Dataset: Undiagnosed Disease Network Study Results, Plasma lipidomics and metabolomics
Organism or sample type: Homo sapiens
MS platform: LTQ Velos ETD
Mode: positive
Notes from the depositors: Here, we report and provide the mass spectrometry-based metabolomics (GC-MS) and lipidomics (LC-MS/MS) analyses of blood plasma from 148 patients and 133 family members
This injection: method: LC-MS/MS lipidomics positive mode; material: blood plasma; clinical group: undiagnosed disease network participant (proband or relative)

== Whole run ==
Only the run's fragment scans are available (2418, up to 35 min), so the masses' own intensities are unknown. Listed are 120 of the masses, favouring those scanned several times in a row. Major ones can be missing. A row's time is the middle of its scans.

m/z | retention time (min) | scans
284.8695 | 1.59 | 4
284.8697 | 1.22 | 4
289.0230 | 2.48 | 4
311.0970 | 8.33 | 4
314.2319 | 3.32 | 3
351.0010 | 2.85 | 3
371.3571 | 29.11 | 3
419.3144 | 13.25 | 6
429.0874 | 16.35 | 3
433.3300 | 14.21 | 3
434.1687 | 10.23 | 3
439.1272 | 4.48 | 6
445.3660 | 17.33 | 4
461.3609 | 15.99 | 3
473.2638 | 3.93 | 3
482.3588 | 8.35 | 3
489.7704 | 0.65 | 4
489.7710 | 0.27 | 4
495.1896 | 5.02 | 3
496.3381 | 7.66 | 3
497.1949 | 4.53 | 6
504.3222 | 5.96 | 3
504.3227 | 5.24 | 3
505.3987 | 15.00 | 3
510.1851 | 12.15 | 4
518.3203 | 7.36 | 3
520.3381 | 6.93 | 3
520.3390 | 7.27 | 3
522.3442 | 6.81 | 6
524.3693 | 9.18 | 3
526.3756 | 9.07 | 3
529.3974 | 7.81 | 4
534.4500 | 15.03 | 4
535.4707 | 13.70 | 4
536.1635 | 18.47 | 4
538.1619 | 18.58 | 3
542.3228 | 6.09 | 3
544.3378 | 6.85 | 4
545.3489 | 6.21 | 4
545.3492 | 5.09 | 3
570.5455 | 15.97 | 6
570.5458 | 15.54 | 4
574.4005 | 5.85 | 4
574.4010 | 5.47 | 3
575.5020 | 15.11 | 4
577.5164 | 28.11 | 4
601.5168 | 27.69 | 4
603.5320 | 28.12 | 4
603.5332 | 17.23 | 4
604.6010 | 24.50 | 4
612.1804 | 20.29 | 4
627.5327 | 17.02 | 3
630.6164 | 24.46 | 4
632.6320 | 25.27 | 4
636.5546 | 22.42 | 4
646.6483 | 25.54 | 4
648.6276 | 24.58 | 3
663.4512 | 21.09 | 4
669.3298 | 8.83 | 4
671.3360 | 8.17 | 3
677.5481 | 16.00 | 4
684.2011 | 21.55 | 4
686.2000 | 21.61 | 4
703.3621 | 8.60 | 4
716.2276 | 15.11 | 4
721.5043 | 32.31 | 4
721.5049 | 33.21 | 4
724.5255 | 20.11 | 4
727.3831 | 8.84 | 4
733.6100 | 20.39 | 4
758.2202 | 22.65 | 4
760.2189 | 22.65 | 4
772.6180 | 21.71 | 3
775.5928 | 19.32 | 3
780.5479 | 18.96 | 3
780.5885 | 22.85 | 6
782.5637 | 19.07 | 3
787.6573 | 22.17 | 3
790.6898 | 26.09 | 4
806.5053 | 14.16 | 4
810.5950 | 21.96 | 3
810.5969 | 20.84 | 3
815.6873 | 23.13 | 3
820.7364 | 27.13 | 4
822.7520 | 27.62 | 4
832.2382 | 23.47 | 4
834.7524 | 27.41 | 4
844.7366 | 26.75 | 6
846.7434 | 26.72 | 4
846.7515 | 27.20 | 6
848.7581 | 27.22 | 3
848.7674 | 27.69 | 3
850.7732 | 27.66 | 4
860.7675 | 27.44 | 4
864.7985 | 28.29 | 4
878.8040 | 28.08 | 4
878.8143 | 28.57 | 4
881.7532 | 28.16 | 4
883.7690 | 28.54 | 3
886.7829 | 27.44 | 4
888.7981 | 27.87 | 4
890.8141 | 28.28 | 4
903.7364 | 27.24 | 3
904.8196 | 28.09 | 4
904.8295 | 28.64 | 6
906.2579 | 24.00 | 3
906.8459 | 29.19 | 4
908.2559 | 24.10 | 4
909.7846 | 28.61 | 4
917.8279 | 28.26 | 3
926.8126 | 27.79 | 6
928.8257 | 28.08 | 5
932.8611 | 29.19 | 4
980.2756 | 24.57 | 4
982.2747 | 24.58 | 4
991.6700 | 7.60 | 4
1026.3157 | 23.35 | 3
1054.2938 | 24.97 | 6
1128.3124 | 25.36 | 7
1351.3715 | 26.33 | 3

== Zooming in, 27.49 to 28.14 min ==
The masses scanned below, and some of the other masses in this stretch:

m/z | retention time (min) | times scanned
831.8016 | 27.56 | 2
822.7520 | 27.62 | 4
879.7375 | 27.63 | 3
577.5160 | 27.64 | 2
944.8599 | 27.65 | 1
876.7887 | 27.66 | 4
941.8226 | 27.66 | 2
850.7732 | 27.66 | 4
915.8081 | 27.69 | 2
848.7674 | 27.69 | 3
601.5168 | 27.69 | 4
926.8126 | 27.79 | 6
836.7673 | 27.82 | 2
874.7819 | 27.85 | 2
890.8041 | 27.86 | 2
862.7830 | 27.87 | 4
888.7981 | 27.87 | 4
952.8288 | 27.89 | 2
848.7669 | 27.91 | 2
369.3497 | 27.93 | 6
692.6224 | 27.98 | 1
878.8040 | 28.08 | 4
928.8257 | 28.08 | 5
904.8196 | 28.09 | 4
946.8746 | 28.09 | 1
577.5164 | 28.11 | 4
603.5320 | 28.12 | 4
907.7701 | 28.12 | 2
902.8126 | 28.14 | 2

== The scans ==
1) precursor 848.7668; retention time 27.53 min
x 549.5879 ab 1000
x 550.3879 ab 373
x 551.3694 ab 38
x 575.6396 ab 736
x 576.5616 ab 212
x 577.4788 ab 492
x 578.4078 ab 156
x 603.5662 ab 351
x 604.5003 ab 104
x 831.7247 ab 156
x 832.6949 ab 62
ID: Tentative composition C53H102NO6+.

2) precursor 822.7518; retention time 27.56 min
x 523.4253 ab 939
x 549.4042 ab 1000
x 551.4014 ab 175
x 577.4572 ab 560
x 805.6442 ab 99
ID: Composition C51H100NO6+; not identified further. This scan alone may not settle the call. Some main peaks are unassigned, so the spectrum may be mixed.

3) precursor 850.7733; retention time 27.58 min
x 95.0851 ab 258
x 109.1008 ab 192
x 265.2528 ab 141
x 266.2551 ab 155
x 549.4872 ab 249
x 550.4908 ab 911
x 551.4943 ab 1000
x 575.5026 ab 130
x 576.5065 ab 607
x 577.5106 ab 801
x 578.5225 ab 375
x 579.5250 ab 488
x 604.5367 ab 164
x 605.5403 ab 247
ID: Composition C53H102NO6+; not identified further. What was isolated is the M+2 isotope of that ion.

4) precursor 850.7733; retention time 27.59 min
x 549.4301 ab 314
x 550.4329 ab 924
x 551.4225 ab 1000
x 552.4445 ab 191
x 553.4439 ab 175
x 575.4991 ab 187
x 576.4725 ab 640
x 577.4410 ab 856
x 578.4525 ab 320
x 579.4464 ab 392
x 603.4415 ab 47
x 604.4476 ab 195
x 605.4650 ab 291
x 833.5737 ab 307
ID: Tentative composition C53H102NO6+. What was isolated is the M+2 isotope of that ion.

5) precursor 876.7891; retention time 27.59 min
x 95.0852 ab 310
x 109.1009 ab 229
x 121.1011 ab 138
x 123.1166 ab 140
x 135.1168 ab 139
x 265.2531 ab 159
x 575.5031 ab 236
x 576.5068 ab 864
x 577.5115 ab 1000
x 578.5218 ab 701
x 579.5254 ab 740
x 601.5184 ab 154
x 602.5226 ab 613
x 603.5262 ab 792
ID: Tentative composition C55H104NO6+. What was isolated is the M+2 isotope of that ion.

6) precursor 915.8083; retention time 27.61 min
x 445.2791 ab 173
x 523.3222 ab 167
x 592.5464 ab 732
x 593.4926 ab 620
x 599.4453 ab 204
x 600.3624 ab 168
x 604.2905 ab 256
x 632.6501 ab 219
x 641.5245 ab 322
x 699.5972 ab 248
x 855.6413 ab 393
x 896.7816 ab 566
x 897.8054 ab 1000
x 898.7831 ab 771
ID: Composition C57H107N2O6+; not identified further. Another ion of the same compound would help confirm this.

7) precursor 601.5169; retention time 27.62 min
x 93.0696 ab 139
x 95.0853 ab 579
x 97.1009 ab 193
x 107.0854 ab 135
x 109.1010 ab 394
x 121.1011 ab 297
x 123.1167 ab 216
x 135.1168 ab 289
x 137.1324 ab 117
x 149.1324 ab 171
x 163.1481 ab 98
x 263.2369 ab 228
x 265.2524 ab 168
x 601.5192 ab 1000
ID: Tentative composition C39H69O4+. Estimated probability 0.85.
Peak formulas, by exact mass: m/z 601.5192 C39H69O4+ precursor; m/z 265.2524 C18H33O+; m/z 263.2369 C18H31O+; m/z 163.1481 C12H19+; m/z 149.1324 C11H17+; m/z 137.1324 C10H17+; m/z 135.1168 C10H15+; m/z 123.1167 C9H15+; m/z 121.1011 C9H13+; m/z 109.1010 C8H13+; m/z 107.0854 C8H11+; m/z 97.1009 C7H13+; m/z 95.0853 C7H11+; m/z 93.0696 C7H9+

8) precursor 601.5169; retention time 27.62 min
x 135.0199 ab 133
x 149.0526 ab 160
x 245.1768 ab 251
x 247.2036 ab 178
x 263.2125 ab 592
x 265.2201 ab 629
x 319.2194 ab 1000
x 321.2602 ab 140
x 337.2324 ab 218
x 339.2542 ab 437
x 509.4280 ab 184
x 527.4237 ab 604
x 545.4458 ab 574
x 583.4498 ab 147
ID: Tentative composition C39H69O4+. This scan alone may not settle the call. Some main peaks are unassigned, so the spectrum may be mixed.

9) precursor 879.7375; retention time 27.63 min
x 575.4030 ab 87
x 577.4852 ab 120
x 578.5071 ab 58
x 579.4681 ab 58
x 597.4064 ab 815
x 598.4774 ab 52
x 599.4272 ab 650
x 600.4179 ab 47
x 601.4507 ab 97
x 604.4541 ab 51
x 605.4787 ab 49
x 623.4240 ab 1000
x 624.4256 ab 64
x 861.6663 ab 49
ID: Composition C55H100NaO6+; not identified further. This scan alone may not settle the call.

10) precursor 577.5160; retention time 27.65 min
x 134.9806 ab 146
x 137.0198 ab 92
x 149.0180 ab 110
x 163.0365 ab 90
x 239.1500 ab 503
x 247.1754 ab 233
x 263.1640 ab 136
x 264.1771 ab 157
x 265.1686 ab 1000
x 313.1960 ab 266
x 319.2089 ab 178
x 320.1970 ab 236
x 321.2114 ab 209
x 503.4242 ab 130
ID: Composition C37H69O4+; not identified further. This scan alone may not settle the call. Some main peaks are unassigned, so the spectrum may be mixed.

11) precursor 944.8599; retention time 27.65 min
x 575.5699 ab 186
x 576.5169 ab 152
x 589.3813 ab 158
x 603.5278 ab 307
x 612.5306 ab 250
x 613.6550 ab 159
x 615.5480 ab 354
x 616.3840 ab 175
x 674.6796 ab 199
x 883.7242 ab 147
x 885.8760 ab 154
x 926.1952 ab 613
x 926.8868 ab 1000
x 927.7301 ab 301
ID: Composition C60H114NO6+; not identified further.

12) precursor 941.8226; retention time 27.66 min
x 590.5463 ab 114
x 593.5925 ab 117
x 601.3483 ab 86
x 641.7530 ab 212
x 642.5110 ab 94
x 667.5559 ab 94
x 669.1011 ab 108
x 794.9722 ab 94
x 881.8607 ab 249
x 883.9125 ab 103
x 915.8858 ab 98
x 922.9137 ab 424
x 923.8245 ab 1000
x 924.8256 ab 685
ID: Tentative composition C59H109N2O6+. Another ion of the same compound would help confirm this.

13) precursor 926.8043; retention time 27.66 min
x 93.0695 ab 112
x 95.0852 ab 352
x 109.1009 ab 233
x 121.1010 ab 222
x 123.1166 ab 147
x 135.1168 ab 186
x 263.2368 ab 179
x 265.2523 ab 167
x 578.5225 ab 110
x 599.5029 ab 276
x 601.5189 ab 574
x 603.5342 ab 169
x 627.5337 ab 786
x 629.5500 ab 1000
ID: Tentative composition C59H106NO6+.

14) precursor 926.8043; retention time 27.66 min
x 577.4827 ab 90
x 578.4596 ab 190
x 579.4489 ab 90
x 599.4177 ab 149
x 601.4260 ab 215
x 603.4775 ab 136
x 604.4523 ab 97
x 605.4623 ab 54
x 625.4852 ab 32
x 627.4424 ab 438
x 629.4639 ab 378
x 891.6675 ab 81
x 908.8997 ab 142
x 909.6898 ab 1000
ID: Composition C59H106NO6+; not identified further. What was isolated is the M+2 isotope of that ion.

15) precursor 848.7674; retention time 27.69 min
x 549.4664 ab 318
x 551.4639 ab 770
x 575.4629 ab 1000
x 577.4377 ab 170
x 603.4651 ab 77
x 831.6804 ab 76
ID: Tentative composition C53H102NO6+. Some main peaks are unassigned, so the spectrum may be mixed.

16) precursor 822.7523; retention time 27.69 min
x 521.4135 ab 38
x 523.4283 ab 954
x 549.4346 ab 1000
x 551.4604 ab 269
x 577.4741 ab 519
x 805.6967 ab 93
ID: Tentative composition C51H100NO6+. This scan alone may not settle the call. Some main peaks are unassigned, so the spectrum may be mixed.

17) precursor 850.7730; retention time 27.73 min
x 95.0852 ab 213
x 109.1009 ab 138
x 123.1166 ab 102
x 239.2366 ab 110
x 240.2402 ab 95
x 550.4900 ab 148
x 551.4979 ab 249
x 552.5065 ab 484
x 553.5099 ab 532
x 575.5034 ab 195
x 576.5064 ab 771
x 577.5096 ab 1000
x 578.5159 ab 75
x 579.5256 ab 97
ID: Composition C53H102NO6+; not identified further. What was isolated is the M+2 isotope of that ion.

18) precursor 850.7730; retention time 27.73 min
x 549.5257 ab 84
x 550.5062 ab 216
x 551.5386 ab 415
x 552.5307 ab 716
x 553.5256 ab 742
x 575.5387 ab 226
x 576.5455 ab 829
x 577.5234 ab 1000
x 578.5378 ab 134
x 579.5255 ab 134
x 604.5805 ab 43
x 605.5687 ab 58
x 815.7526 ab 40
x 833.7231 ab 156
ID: Composition C53H102NO6+; not identified further. What was isolated is the M+2 isotope of that ion.

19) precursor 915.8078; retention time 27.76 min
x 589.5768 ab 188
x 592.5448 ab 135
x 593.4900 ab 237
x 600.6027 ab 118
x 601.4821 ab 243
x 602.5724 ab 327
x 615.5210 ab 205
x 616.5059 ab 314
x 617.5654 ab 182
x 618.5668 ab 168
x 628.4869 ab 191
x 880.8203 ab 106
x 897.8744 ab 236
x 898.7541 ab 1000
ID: Composition C57H107N2O6+; not identified further. Another ion of the same compound would help confirm this.

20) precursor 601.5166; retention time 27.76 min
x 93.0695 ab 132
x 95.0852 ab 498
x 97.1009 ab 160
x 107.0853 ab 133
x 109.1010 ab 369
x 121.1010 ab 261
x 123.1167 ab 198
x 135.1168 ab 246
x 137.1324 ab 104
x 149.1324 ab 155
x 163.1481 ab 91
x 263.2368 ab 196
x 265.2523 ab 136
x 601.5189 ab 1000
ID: Tentative composition C39H69O4+. Estimated probability 0.85.
Peak formulas, by exact mass: m/z 601.5189 C39H69O4+ precursor; m/z 265.2523 C18H33O+; m/z 263.2368 C18H31O+; m/z 163.1481 C12H19+; m/z 149.1324 C11H17+; m/z 137.1324 C10H17+; m/z 135.1168 C10H15+; m/z 123.1167 C9H15+; m/z 121.1010 C9H13+; m/z 109.1010 C8H13+; m/z 107.0853 C8H11+; m/z 97.1009 C7H13+; m/z 95.0852 C7H11+; m/z 93.0695 C7H9+

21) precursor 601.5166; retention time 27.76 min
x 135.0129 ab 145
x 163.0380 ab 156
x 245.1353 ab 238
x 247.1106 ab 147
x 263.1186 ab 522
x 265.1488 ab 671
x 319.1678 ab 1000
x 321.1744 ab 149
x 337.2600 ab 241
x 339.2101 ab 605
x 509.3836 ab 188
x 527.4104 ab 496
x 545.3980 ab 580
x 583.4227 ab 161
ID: Tentative composition C39H69O4+. This scan alone may not settle the call. Some main peaks are unassigned, so the spectrum may be mixed.

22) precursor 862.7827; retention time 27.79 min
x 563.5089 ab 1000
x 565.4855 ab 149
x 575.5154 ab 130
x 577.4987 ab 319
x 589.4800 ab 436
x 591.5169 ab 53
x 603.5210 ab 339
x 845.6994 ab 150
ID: Tentative composition C54H104NO6+.

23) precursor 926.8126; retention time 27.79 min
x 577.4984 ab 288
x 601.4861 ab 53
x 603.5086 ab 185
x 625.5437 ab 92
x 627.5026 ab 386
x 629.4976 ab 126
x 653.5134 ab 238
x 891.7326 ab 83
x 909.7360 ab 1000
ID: Composition C59H108NO6+; not identified further. This scan alone may not settle the call. Some main peaks are unassigned, so the spectrum may be mixed.

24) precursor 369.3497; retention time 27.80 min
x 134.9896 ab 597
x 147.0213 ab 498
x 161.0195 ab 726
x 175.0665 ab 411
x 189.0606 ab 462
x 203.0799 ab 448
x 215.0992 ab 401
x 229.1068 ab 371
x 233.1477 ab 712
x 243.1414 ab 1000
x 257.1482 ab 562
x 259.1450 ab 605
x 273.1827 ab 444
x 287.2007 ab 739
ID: Composition C27H45+; not identified further. This scan alone may not settle the call. Some main peaks are unassigned, so the spectrum may be mixed.

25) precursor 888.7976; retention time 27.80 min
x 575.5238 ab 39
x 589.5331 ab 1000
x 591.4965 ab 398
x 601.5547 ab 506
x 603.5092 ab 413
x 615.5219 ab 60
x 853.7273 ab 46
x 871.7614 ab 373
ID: Composition C56H106NO6+; not identified further.

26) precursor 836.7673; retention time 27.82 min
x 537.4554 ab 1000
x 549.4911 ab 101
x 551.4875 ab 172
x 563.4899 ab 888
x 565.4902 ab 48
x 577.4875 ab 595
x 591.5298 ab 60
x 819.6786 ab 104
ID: Tentative composition C52H102NO6+. This scan alone may not settle the call.

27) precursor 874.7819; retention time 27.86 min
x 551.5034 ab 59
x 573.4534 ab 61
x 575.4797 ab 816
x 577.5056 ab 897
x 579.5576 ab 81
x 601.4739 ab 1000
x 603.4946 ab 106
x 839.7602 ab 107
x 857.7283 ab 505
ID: Tentative composition C55H104NO6+. Some main peaks are unassigned, so the spectrum may be mixed.

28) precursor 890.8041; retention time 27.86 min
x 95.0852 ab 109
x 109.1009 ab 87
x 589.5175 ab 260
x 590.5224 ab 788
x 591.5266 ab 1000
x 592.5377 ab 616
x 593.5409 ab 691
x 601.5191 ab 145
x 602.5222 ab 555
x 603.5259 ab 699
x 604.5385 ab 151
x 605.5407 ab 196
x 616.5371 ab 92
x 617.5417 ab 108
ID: Composition C56H106NO6+; not identified further. What was isolated is the M+2 isotope of that ion.

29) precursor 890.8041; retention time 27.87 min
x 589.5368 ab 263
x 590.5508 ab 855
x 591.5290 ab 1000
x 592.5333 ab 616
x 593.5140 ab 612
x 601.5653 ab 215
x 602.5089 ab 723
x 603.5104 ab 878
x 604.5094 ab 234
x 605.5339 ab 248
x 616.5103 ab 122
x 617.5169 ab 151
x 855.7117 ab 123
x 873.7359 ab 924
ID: Composition C56H106NO6+; not identified further. What was isolated is the M+2 isotope of that ion.

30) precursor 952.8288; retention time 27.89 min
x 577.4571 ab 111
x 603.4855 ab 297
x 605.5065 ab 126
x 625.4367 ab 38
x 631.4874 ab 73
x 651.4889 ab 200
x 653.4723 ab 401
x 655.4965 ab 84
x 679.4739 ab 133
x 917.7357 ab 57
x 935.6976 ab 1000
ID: Tentative composition C61H110NO6+. Some main peaks are unassigned, so the spectrum may be mixed.

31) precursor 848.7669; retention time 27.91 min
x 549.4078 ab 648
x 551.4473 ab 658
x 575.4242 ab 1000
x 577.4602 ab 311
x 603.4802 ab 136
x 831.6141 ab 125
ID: Composition C53H102NO6+; not identified further. This scan alone may not settle the call. Some main peaks are unassigned, so the spectrum may be mixed.

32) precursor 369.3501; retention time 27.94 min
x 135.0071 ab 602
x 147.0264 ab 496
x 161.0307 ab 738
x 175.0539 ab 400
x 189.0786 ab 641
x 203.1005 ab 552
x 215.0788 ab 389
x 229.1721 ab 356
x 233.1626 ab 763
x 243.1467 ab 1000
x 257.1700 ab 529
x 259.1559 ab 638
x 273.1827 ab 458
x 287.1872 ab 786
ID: Composition C27H45+; not identified further. This scan alone may not settle the call. Some main peaks are unassigned, so the spectrum may be mixed.

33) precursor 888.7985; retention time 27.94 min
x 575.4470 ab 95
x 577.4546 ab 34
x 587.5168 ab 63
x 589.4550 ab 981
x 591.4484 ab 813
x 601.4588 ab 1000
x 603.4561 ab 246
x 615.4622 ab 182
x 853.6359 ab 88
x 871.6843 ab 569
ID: Composition C56H106NO6+; not identified further. This scan alone may not settle the call. Some main peaks are unassigned, so the spectrum may be mixed.

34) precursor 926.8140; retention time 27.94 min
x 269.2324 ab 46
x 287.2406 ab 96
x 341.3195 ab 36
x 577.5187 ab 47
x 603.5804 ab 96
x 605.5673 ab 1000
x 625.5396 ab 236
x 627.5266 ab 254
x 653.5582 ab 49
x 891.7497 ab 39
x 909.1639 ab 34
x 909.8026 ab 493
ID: Tentative composition C59H108NO6+.

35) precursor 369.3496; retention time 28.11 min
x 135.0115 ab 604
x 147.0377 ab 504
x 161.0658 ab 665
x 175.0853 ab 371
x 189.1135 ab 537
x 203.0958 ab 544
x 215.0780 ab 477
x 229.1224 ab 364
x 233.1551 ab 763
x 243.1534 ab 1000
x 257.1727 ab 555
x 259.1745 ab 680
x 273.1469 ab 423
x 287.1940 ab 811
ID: Composition C27H45+; not identified further. This scan alone may not settle the call. Some main peaks are unassigned, so the spectrum may be mixed.

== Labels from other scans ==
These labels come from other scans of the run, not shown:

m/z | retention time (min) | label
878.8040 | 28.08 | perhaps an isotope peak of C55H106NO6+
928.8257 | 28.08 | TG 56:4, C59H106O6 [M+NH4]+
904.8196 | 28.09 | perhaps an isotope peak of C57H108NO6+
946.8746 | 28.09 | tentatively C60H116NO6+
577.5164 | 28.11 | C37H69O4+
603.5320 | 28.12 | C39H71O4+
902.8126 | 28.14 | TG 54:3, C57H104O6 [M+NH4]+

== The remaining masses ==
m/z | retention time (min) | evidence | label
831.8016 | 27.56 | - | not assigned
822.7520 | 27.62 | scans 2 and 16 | probably C51H100NO6+ (the spectrum may be mixed)
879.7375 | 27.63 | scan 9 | probably C55H100NaO6+
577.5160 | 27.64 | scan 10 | probably C37H69O4+ (the spectrum may be mixed)
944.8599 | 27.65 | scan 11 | probably C60H114NO6+
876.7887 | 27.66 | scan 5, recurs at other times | perhaps an isotope peak of C55H104NO6+ (perhaps background, or a peak's tail)
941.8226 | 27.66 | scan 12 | tentatively C59H109N2O6+
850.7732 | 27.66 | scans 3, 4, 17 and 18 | perhaps an isotope peak of C53H102NO6+
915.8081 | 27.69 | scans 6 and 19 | probably C57H107N2O6+
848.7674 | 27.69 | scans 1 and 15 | tentatively C53H102NO6+
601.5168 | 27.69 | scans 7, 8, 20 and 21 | tentatively C39H69O4+
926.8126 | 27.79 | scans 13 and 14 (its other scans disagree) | perhaps an isotope peak of C59H106NO6+
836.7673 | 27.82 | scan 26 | tentatively C52H102NO6+
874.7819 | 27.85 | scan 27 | tentatively C55H104NO6+ (the spectrum may be mixed)
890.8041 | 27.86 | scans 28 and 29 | perhaps an isotope peak of C56H106NO6+
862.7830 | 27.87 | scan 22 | tentatively C54H104NO6+
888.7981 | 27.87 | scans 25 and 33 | probably C56H106NO6+
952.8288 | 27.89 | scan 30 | tentatively C61H110NO6+ (the spectrum may be mixed)
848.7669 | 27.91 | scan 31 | probably C53H102NO6+ (the spectrum may be mixed)
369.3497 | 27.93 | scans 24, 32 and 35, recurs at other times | probably C27H45+ (the spectrum may be mixed) (perhaps background, or a peak's tail)
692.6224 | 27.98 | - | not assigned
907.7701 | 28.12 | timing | probably [M+Na]+ of the molecule that gives 902.8126 (TG 54:3)

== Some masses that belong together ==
- At 28.14 min, 2 masses probably come from one molecule, TG 54:3 (C57H104O6): 902.8126 [M+NH4]+ and 907.7701 [M+Na]+.